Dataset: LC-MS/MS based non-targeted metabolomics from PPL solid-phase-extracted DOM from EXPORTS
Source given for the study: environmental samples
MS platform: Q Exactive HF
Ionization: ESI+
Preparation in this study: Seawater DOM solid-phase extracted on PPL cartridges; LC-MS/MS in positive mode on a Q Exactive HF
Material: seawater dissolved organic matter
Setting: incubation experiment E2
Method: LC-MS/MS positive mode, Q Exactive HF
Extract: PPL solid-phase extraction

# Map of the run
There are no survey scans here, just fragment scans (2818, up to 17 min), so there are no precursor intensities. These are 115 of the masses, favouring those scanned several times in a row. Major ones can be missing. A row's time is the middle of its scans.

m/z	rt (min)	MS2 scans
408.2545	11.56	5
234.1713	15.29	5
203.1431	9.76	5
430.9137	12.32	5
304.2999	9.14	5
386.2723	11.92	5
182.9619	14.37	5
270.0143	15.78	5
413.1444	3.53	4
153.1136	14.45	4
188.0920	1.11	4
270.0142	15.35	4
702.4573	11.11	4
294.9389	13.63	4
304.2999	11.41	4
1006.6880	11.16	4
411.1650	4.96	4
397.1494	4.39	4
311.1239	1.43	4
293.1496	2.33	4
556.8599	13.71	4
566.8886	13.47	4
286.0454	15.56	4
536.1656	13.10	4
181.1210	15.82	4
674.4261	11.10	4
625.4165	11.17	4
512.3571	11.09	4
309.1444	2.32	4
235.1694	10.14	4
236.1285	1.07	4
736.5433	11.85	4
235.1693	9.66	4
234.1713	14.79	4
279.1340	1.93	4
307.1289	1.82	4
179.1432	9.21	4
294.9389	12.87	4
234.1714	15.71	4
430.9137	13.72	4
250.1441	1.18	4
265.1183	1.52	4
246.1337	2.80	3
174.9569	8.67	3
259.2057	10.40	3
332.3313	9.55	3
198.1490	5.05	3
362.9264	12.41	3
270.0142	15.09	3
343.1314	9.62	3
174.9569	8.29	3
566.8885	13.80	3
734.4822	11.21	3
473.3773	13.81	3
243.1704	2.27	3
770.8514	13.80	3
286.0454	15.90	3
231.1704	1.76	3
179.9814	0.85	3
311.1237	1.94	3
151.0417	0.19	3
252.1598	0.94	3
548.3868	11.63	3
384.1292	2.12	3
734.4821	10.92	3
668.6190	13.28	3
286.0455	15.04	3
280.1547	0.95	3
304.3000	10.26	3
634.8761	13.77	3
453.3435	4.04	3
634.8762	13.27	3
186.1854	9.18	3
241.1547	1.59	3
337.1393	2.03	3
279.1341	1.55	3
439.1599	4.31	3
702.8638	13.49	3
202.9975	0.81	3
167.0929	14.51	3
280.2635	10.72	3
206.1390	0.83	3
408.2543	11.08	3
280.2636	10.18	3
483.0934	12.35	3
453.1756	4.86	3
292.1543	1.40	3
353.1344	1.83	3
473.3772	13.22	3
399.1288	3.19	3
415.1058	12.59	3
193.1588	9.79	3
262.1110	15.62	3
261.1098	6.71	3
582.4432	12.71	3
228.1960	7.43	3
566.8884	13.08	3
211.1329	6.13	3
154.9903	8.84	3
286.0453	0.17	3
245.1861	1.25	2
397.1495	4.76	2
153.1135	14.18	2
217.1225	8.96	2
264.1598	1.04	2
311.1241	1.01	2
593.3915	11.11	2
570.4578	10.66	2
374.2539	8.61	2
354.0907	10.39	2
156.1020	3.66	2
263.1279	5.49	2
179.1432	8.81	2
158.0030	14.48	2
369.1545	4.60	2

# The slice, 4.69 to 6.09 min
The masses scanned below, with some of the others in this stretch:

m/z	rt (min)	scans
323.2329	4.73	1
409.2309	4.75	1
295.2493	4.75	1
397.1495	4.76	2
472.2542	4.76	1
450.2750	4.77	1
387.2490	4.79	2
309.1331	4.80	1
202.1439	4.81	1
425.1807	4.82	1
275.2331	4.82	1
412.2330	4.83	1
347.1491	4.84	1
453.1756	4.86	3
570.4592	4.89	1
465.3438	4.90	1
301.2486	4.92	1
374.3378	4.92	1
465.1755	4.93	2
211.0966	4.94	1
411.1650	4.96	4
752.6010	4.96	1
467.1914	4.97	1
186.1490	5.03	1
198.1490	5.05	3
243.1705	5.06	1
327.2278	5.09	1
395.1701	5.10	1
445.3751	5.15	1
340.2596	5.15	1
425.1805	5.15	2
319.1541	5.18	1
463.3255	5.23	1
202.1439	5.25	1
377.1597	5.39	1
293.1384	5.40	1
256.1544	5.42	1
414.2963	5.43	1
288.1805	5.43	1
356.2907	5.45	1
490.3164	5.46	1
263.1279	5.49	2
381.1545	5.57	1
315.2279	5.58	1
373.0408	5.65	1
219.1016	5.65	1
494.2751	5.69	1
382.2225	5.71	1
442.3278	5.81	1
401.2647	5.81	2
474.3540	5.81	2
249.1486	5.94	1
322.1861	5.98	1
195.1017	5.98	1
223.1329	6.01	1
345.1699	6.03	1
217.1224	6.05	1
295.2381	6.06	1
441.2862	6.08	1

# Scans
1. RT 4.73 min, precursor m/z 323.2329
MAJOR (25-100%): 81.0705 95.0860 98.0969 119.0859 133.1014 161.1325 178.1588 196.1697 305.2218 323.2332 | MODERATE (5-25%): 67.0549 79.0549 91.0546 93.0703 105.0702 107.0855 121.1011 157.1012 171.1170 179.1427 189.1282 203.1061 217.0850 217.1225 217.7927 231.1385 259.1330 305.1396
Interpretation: Ion formula probably C18H31N2O3+. Estimated probability 0.67.
Fragment ions:
  323.2332 precursor
  231.1385 C15H19O2+
  196.1697 C12H22NO+ loss of C6H9NO2
  189.1282 C13H17O+ loss of C5H14N2O2
  179.1427 C12H19O+ loss of C6H12N2O2
  178.1588 C12H20N+ loss of C6H11NO3
  171.1170 C13H15+
  161.1325 C12H17+ loss of C6H14N2O3
  157.1012 C12H13+
  133.1014 C10H13+ loss of C8H18N2O3
  121.1011 C9H13+
  119.0859 C9H11+
  107.0855 C8H11+
  105.0702 C8H9+
  98.0969 C6H12N+
  95.0860 C7H11+
  93.0703 C7H9+
  91.0546 C7H7+
  81.0705 C6H9+
  79.0549 C6H7+
  67.0549 C5H7+

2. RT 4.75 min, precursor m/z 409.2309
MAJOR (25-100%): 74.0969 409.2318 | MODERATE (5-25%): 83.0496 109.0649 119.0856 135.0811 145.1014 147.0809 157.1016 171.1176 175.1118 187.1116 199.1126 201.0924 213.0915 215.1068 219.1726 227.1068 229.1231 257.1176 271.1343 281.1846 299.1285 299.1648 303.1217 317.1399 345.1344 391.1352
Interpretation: Likely formula C19H34N2O6 ([M+Na]+, ion C19H34N2NaO6+). This ion alone may not settle the call. Estimated probability 0.89.
Fragment ions:
  409.2318 precursor
  281.1846 C13H26N2NaO3+ loss of C6H8O3
  271.1343 C17H19O3+
  257.1176 C16H17O3+
  219.1726 C13H24NaO+ loss of C6H10N2O5
  215.1068 C14H15O2+
  213.0915 C14H13O2+
  201.0924 C13H13O2+
  199.1126 C14H15O+
  187.1116 C13H15O+
  175.1118 C12H15O+
  171.1176 C13H15+
  157.1016 C12H13+
  147.0809 C10H11O+
  145.1014 C11H13+
  135.0811 C9H11O+
  119.0856 C9H11+
  109.0649 C7H9O+
  83.0496 C5H7O+
  74.0969 C4H12N+

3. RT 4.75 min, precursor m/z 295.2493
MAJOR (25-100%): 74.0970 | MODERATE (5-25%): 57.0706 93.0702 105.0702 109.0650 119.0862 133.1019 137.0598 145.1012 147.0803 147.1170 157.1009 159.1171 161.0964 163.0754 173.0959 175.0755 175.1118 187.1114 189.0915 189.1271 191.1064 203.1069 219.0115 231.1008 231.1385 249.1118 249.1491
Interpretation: Tentative formulas, best first: C16H31N4O+ 0.21. Small ions: 93.0702 C7H9+, 74.0970 C4H12N+, 57.0706 C4H9+.

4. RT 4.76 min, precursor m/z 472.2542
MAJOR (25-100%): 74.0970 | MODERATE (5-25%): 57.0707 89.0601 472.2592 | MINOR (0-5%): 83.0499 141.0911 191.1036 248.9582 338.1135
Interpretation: Small ions: 89.0601 C4H9O2+, 74.0970 C4H12N+.

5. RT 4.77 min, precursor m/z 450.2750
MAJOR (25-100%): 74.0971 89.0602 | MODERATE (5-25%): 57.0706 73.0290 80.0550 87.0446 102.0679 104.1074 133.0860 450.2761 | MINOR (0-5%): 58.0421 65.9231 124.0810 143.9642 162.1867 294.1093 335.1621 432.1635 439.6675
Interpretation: Small ions: 133.0860 C6H13O3+, 104.1074 C5H14NO+, 89.0602 C4H9O2+, 87.0446 C4H7O2+, 74.0971 C4H12N+, 73.0290 C3H5O2+, 57.0706 C4H9+. Commonly read as 89.0602 (polyethylene glycol unit), though other structures fit.

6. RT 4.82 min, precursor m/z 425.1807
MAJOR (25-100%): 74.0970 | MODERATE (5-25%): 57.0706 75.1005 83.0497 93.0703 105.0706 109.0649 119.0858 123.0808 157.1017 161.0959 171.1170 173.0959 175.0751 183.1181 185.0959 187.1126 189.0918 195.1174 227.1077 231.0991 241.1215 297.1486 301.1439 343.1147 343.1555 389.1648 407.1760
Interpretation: Ion formula probably C21H29O9+. Estimated probability 0.81.
Fragment ions:
  343.1555 C20H23O5+
  301.1439 C18H21O4+ loss of C3H8O5
  297.1486 C19H21O3+
  227.1077 C15H15O2+ loss of C6H14O7
  195.1174 C15H15+
  189.0918 C12H13O2+
  187.1126 C13H15O+
  185.0959 C13H13O+
  183.1181 C14H15+
  175.0751 C11H11O2+
  173.0959 C12H13O+
  171.1170 C13H15+
  161.0959 C11H13O+
  157.1017 C12H13+
  123.0808 C8H11O+
  119.0858 C9H11+
  109.0649 C7H9O+
  105.0706 C8H9+
  93.0703 C7H9+
  83.0497 C5H7O+
  57.0706 C4H9+

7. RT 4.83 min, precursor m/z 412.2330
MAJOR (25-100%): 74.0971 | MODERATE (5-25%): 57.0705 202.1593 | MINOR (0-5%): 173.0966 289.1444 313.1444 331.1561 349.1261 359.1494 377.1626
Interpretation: Tentative formulas, best first: C21H34NO7+ 0.75. Under C21H34NO7+: assigned product ions: 202.1593 C14H20N+, 57.0705 C4H9+.

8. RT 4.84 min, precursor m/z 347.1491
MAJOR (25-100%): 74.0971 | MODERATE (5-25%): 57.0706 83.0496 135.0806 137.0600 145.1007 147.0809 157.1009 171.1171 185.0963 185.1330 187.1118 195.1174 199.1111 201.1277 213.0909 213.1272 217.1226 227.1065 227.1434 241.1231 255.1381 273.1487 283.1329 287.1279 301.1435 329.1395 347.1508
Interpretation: Likely formula C19H22O6 ([M+H]+, ion C19H23O6+). Estimated probability 0.93.
Fragment ions:
  347.1508 precursor
  329.1395 C19H21O5+ loss of H2O
  301.1435 C18H21O4+ loss of CH2O2
  287.1279 C17H19O4+ loss of C2H4O2
  283.1329 C18H19O3+ loss of CH2O2 + H2O
  273.1487 C17H21O3+ loss of C2H2O3
  255.1381 C17H19O2+ loss of C2H4O4
  241.1231 C16H17O2+ loss of C3H6O4
  227.1434 C16H19O+ loss of C3H4O5
  227.1065 C15H15O2+ loss of C4H8O4
  217.1226 C14H17O2+ loss of C5H6O4
  213.1272 C15H17O+ loss of C4H6O5
  213.0909 C14H13O2+ loss of C5H10O4
  201.1277 C14H17O+ loss of C5H6O5
  195.1174 C15H15+ loss of C4H8O6
  187.1118 C13H15O+ loss of C6H8O5
  185.1330 C14H17+ loss of C5H6O6
  185.0963 C13H13O+ loss of C6H10O5
  171.1171 C13H15+ loss of C6H8O6
  157.1009 C12H13+ loss of C7H10O6
  147.0809 C10H11O+
  145.1007 C11H13+
  137.0600 C8H9O2+
  135.0806 C9H11O+
  83.0496 C5H7O+
  57.0706 C4H9+

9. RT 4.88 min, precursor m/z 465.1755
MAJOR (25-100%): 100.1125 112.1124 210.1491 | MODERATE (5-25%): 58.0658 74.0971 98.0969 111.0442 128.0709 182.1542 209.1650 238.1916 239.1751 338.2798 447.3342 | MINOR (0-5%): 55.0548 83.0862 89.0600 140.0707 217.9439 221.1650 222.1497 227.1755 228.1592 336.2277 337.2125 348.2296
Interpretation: Ion formula probably C23H29O10+. A better scan would help confirm this. Much of the strong signal is not assigned to this ion.

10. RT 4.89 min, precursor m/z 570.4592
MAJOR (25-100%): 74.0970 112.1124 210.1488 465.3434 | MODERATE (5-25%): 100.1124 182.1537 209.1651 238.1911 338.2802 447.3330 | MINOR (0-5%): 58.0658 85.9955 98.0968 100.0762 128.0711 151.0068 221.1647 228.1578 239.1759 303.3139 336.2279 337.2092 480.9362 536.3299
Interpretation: Small ions: 112.1124 C7H14N+, 100.1124 C6H14N+, 74.0970 C4H12N+.

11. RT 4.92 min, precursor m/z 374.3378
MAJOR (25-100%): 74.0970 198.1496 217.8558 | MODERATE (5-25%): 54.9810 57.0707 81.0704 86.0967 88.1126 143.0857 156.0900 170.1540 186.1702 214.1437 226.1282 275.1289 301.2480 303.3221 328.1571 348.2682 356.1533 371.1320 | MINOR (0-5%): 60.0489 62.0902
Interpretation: Small ions: 143.0857 C11H11+, 88.1126 C5H14N+, 86.0967 C5H12N+, 81.0704 C6H9+, 74.0970 C4H12N+.

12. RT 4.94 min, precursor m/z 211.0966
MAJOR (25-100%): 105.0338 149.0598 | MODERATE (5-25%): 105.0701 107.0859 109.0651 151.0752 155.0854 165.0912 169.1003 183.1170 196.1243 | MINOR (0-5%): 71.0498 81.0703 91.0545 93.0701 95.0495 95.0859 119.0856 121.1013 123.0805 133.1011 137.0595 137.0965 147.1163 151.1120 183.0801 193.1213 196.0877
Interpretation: [M+H]+ of C11H14O4; best candidate, uncertain: 2-(2-Hydroxyethoxy)ethyl benzoate, O=C(OCCOCCO)c1ccccc1. Estimated probability 0.53. Likely class: Benzene and substituted derivatives.
Structure candidates for C11H14O4 [M+H]+, most likely first:
  2-(2-Hydroxyethoxy)ethyl benzoate, O=C(OCCOCCO)c1ccccc1 (53%)
  other (47%)
Fragment ions:
  165.0912 C10H13O2+ loss of CH2O2
  151.0752 C9H11O2+ loss of C2H4O2
  149.0598 C9H9O2+ loss of C2H6O2
  137.0965 C9H13O+ loss of C2H2O3
  119.0856 C9H11+ loss of C2H4O4
  109.0651 C7H9O+ loss of C4H6O3
  107.0859 C8H11+ loss of C3H4O4
  105.0701 C8H9+ loss of C3H6O4
  105.0338 C7H5O+ loss of C4H10O3
  95.0859 C7H11+ loss of C4H4O4
  95.0495 C6H7O+ loss of C5H8O3
  81.0703 C6H9+ loss of C5H6O4

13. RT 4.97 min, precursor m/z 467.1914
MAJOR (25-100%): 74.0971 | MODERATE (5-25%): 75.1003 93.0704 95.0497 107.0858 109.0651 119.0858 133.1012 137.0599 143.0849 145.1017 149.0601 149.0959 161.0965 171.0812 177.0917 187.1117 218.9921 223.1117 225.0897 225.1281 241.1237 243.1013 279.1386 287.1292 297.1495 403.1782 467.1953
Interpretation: Small ions: 145.1017 C11H13+, 133.1012 C10H13+, 119.0858 C9H11+, 109.0651 C7H9O+, 107.0858 C8H11+, 95.0497 C6H7O+, 93.0704 C7H9+, 74.0971 C4H12N+.

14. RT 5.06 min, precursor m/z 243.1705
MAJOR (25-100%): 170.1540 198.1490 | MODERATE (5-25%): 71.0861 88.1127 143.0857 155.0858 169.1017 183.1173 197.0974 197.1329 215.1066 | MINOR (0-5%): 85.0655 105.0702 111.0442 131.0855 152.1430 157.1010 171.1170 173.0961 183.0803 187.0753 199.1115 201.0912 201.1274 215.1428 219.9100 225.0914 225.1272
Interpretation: Ion formula probably C12H23N2O3+. Estimated probability 0.52.
Fragment ions:
  198.1490 C11H20NO2+ loss of CH3NO
  170.1540 C10H20NO+ loss of C2H3NO2
  143.0857 C11H11+
  88.1127 C5H14N+ loss of C7H9NO3
  85.0655 C5H9O+ loss of C7H14N2O2
  71.0861 C5H11+ loss of C7H12N2O3

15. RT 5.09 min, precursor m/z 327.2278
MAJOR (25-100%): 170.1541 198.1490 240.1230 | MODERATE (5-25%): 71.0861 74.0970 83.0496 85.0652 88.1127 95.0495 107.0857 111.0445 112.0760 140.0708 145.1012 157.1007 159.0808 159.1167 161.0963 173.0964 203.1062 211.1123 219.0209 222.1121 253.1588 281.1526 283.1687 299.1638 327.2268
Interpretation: Likely formula C17H30N2O4 ([M+H]+, ion C17H31N2O4+). Estimated probability 0.83.
Fragment ions:
  327.2268 precursor
  240.1230 C12H18NO4+ loss of C5H13N
  198.1490 C11H20NO2+ loss of C6H11NO2
  173.0964 C12H13O+
  170.1541 C10H20NO+ loss of C7H11NO3
  161.0963 C11H13O+
  159.1167 C12H15+
  159.0808 C11H11O+
  157.1007 C12H13+
  145.1012 C11H13+
  140.0708 C7H10NO2+ loss of C10H21NO2
  112.0760 C6H10NO+
  111.0445 C6H7O2+
  107.0857 C8H11+
  95.0495 C6H7O+
  88.1127 C5H14N+
  85.0652 C5H9O+
  83.0496 C5H7O+
  74.0970 C4H12N+
  71.0861 C5H11+

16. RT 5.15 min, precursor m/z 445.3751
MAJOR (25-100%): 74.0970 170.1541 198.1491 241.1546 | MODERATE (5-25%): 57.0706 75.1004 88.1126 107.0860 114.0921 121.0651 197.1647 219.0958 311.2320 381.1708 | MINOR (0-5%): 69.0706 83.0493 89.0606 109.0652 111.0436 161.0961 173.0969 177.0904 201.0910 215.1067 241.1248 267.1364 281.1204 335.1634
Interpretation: Small ions: 170.1541 C10H20NO+, 121.0651 C8H9O+, 114.0921 C6H12NO+, 107.0860 C8H11+, 88.1126 C5H14N+, 74.0970 C4H12N+.

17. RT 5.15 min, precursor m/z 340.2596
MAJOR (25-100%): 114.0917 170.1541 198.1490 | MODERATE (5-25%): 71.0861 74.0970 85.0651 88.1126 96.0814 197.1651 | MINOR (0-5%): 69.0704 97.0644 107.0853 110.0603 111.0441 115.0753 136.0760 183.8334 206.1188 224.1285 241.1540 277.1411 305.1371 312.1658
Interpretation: Ion formula probably C18H34N3O3+. Estimated probability 0.78.
Fragment ions:
  198.1490 C11H20NO2+ loss of C7H14N2O
  197.1651 C11H21N2O+ loss of C7H13NO2
  170.1541 C10H20NO+ loss of C8H14N2O2
  114.0917 C6H12NO+
  96.0814 C6H10N+
  88.1126 C5H14N+
  85.0651 C5H9O+
  74.0970 C4H12N+
  71.0861 C5H11+
  69.0704 C5H9+

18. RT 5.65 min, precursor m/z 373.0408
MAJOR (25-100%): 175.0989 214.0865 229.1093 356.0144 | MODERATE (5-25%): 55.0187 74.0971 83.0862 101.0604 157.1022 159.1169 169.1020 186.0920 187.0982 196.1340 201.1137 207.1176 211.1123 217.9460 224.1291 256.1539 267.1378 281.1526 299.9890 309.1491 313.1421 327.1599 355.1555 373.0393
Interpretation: Mass differences fit NH3 to 356.0144. Small ions: 169.1020 C13H13+, 159.1169 C12H15+, 157.1022 C12H13+, 101.0604 C5H9O2+, 83.0862 C6H11+, 74.0971 C4H12N+.

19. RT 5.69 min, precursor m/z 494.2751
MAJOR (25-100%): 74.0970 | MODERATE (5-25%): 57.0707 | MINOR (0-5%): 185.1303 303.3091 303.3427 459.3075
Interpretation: Tentative formulas, best first: C26H40NO8+ 0.30. Small ions: 74.0970 C4H12N+.

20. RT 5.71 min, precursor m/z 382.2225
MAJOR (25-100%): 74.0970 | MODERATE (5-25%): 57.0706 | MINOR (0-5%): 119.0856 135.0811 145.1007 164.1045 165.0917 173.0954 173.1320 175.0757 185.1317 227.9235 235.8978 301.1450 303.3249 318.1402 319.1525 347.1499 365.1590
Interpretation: Ion formula C20H32NO6+; adduct and structure open. A better scan would help confirm this. Estimated probability 0.98.
Fragment ions:
  74.0970 C4H12N+
  57.0706 C4H9+

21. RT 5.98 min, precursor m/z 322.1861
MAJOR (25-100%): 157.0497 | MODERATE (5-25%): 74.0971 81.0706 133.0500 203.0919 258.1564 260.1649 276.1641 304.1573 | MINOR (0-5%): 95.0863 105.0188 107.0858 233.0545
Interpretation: Likely formula C14H24O7 ([M+NH4]+, ion C14H28NO7+). Estimated probability 0.76.
Structure candidates for C14H24O7 [M+NH4]+, most likely first:
  CCCCOC(=O)CC(O)(CC(=O)OCC)C(=O)OCC (8%)
  CCOC(=O)CC(O)(CC(=O)OC(C)(C)C)C(=O)OCC (in silico) (8%)
  triethyl 2-ethoxypropane-1,2,3-tricarboxylate, CCOC(=O)CC(CC(=O)OCC)(OCC)C(=O)OCC (3%)
  other (81%)
Fragment ions:
  203.0919 C9H15O5+ loss of C5H13NO2
  157.0497 C7H9O4+
  133.0500 C5H9O4+ loss of C9H19NO3
  107.0858 C8H11+
  105.0188 C3H5O4+
  95.0863 C7H11+
  81.0706 C6H9+

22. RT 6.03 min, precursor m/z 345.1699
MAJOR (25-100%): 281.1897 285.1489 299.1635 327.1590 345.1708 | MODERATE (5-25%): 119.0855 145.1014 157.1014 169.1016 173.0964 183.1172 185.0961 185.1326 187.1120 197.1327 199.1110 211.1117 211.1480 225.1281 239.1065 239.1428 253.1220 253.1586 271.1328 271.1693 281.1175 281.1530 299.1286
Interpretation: Ion formula C20H25O5+; adduct and structure open. Estimated probability 1.00.
Fragment ions:
  345.1708 precursor
  299.1286 C18H19O4+ loss of C2H6O
  285.1489 C18H21O3+ loss of C2H4O2
  281.1175 C18H17O3+
  271.1693 C18H23O2+ loss of C2H2O3
  271.1328 C17H19O3+ loss of C3H6O2
  253.1586 C18H21O+ loss of C2H4O4
  239.1065 C16H15O2+ loss of C4H10O3
  225.1281 C16H17O+ loss of C4H8O4
  211.1480 C16H19+ loss of C4H6O5
  211.1117 C15H15O+ loss of C5H10O4
  197.1327 C15H17+ loss of C5H8O5
  187.1120 C13H15O+ loss of C7H10O4
  185.1326 C14H17+ loss of C6H8O5
  185.0961 C13H13O+ loss of C7H12O4
  183.1172 C14H15+ loss of C6H10O5
  173.0964 C12H13O+ loss of C8H12O4
  169.1016 C13H13+ loss of C7H12O5
  157.1014 C12H13+ loss of C8H12O5
  145.1014 C11H13+
  119.0855 C9H11+

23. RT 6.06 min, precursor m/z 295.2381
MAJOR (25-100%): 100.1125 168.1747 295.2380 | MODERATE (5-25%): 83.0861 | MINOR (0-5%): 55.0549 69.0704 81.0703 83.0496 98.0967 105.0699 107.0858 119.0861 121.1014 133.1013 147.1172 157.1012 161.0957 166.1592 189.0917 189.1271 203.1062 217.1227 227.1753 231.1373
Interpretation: Likely formula C17H30N2O2 ([M+H]+, ion C17H31N2O2+). Estimated probability 0.71.
Fragment ions:
  295.2380 precursor
  227.1753 C12H23N2O2+ loss of C5H8
  168.1747 C11H22N+ loss of C6H9NO2
  100.1125 C6H14N+ loss of C11H17NO2
  98.0967 C6H12N+ loss of C11H19NO2
  83.0861 C6H11+
  69.0704 C5H9+
  55.0549 C4H7+

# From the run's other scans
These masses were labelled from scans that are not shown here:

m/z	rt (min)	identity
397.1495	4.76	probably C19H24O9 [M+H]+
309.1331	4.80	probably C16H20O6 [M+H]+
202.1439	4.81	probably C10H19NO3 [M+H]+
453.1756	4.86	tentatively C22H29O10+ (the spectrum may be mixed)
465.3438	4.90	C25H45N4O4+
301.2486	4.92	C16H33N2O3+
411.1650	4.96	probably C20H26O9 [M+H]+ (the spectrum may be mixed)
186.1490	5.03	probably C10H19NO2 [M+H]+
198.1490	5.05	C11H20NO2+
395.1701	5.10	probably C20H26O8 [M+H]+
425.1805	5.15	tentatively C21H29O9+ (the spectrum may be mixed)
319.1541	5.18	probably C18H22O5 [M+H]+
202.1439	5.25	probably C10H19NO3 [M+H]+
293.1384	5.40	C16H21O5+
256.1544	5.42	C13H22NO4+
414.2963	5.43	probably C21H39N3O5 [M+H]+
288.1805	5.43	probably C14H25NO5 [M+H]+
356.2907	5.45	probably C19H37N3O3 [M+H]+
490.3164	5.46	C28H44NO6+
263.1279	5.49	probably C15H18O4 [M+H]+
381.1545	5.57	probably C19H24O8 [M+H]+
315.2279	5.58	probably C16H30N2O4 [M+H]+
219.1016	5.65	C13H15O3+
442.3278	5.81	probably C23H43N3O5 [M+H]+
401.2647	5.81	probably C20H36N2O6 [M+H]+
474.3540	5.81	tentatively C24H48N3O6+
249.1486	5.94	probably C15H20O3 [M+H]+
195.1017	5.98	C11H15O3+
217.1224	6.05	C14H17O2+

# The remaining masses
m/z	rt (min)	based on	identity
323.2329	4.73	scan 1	tentatively C18H31N2O3+
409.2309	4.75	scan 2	probably C19H34N2O6 [M+Na]+
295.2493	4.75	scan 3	unknown
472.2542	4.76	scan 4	unknown
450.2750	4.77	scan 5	unknown
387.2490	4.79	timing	probably [M+H]+ of the molecule that gives 409.2309 (C19H34N2O6)
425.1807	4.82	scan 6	tentatively C21H29O9+
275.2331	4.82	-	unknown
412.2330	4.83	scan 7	unknown
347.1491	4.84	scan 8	probably C19H22O6 [M+H]+
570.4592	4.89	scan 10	unknown
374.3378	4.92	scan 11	unknown
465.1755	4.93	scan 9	tentatively C23H29O10+ (the spectrum may be mixed)
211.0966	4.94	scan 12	tentatively 2-(2-Hydroxyethoxy)ethyl benzoate, C11H14O4 [M+H]+, usually a lab contaminant
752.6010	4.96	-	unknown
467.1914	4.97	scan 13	unknown
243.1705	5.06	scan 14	tentatively C12H23N2O3+
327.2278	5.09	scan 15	probably C17H30N2O4 [M+H]+
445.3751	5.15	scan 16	unknown
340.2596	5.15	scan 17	tentatively C18H34N3O3+
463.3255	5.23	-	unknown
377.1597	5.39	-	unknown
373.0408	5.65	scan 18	unknown
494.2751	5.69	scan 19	unknown
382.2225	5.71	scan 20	probably C20H32NO6+
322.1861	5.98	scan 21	probably C14H24O7 [M+NH4]+
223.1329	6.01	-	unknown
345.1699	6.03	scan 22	C20H25O5+
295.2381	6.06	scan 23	probably C17H30N2O2 [M+H]+
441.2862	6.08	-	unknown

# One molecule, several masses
- At 4.75 min, 2 masses probably come from one molecule, C19H34N2O6: 409.2309 [M+Na]+ and 387.2490 [M+H]+.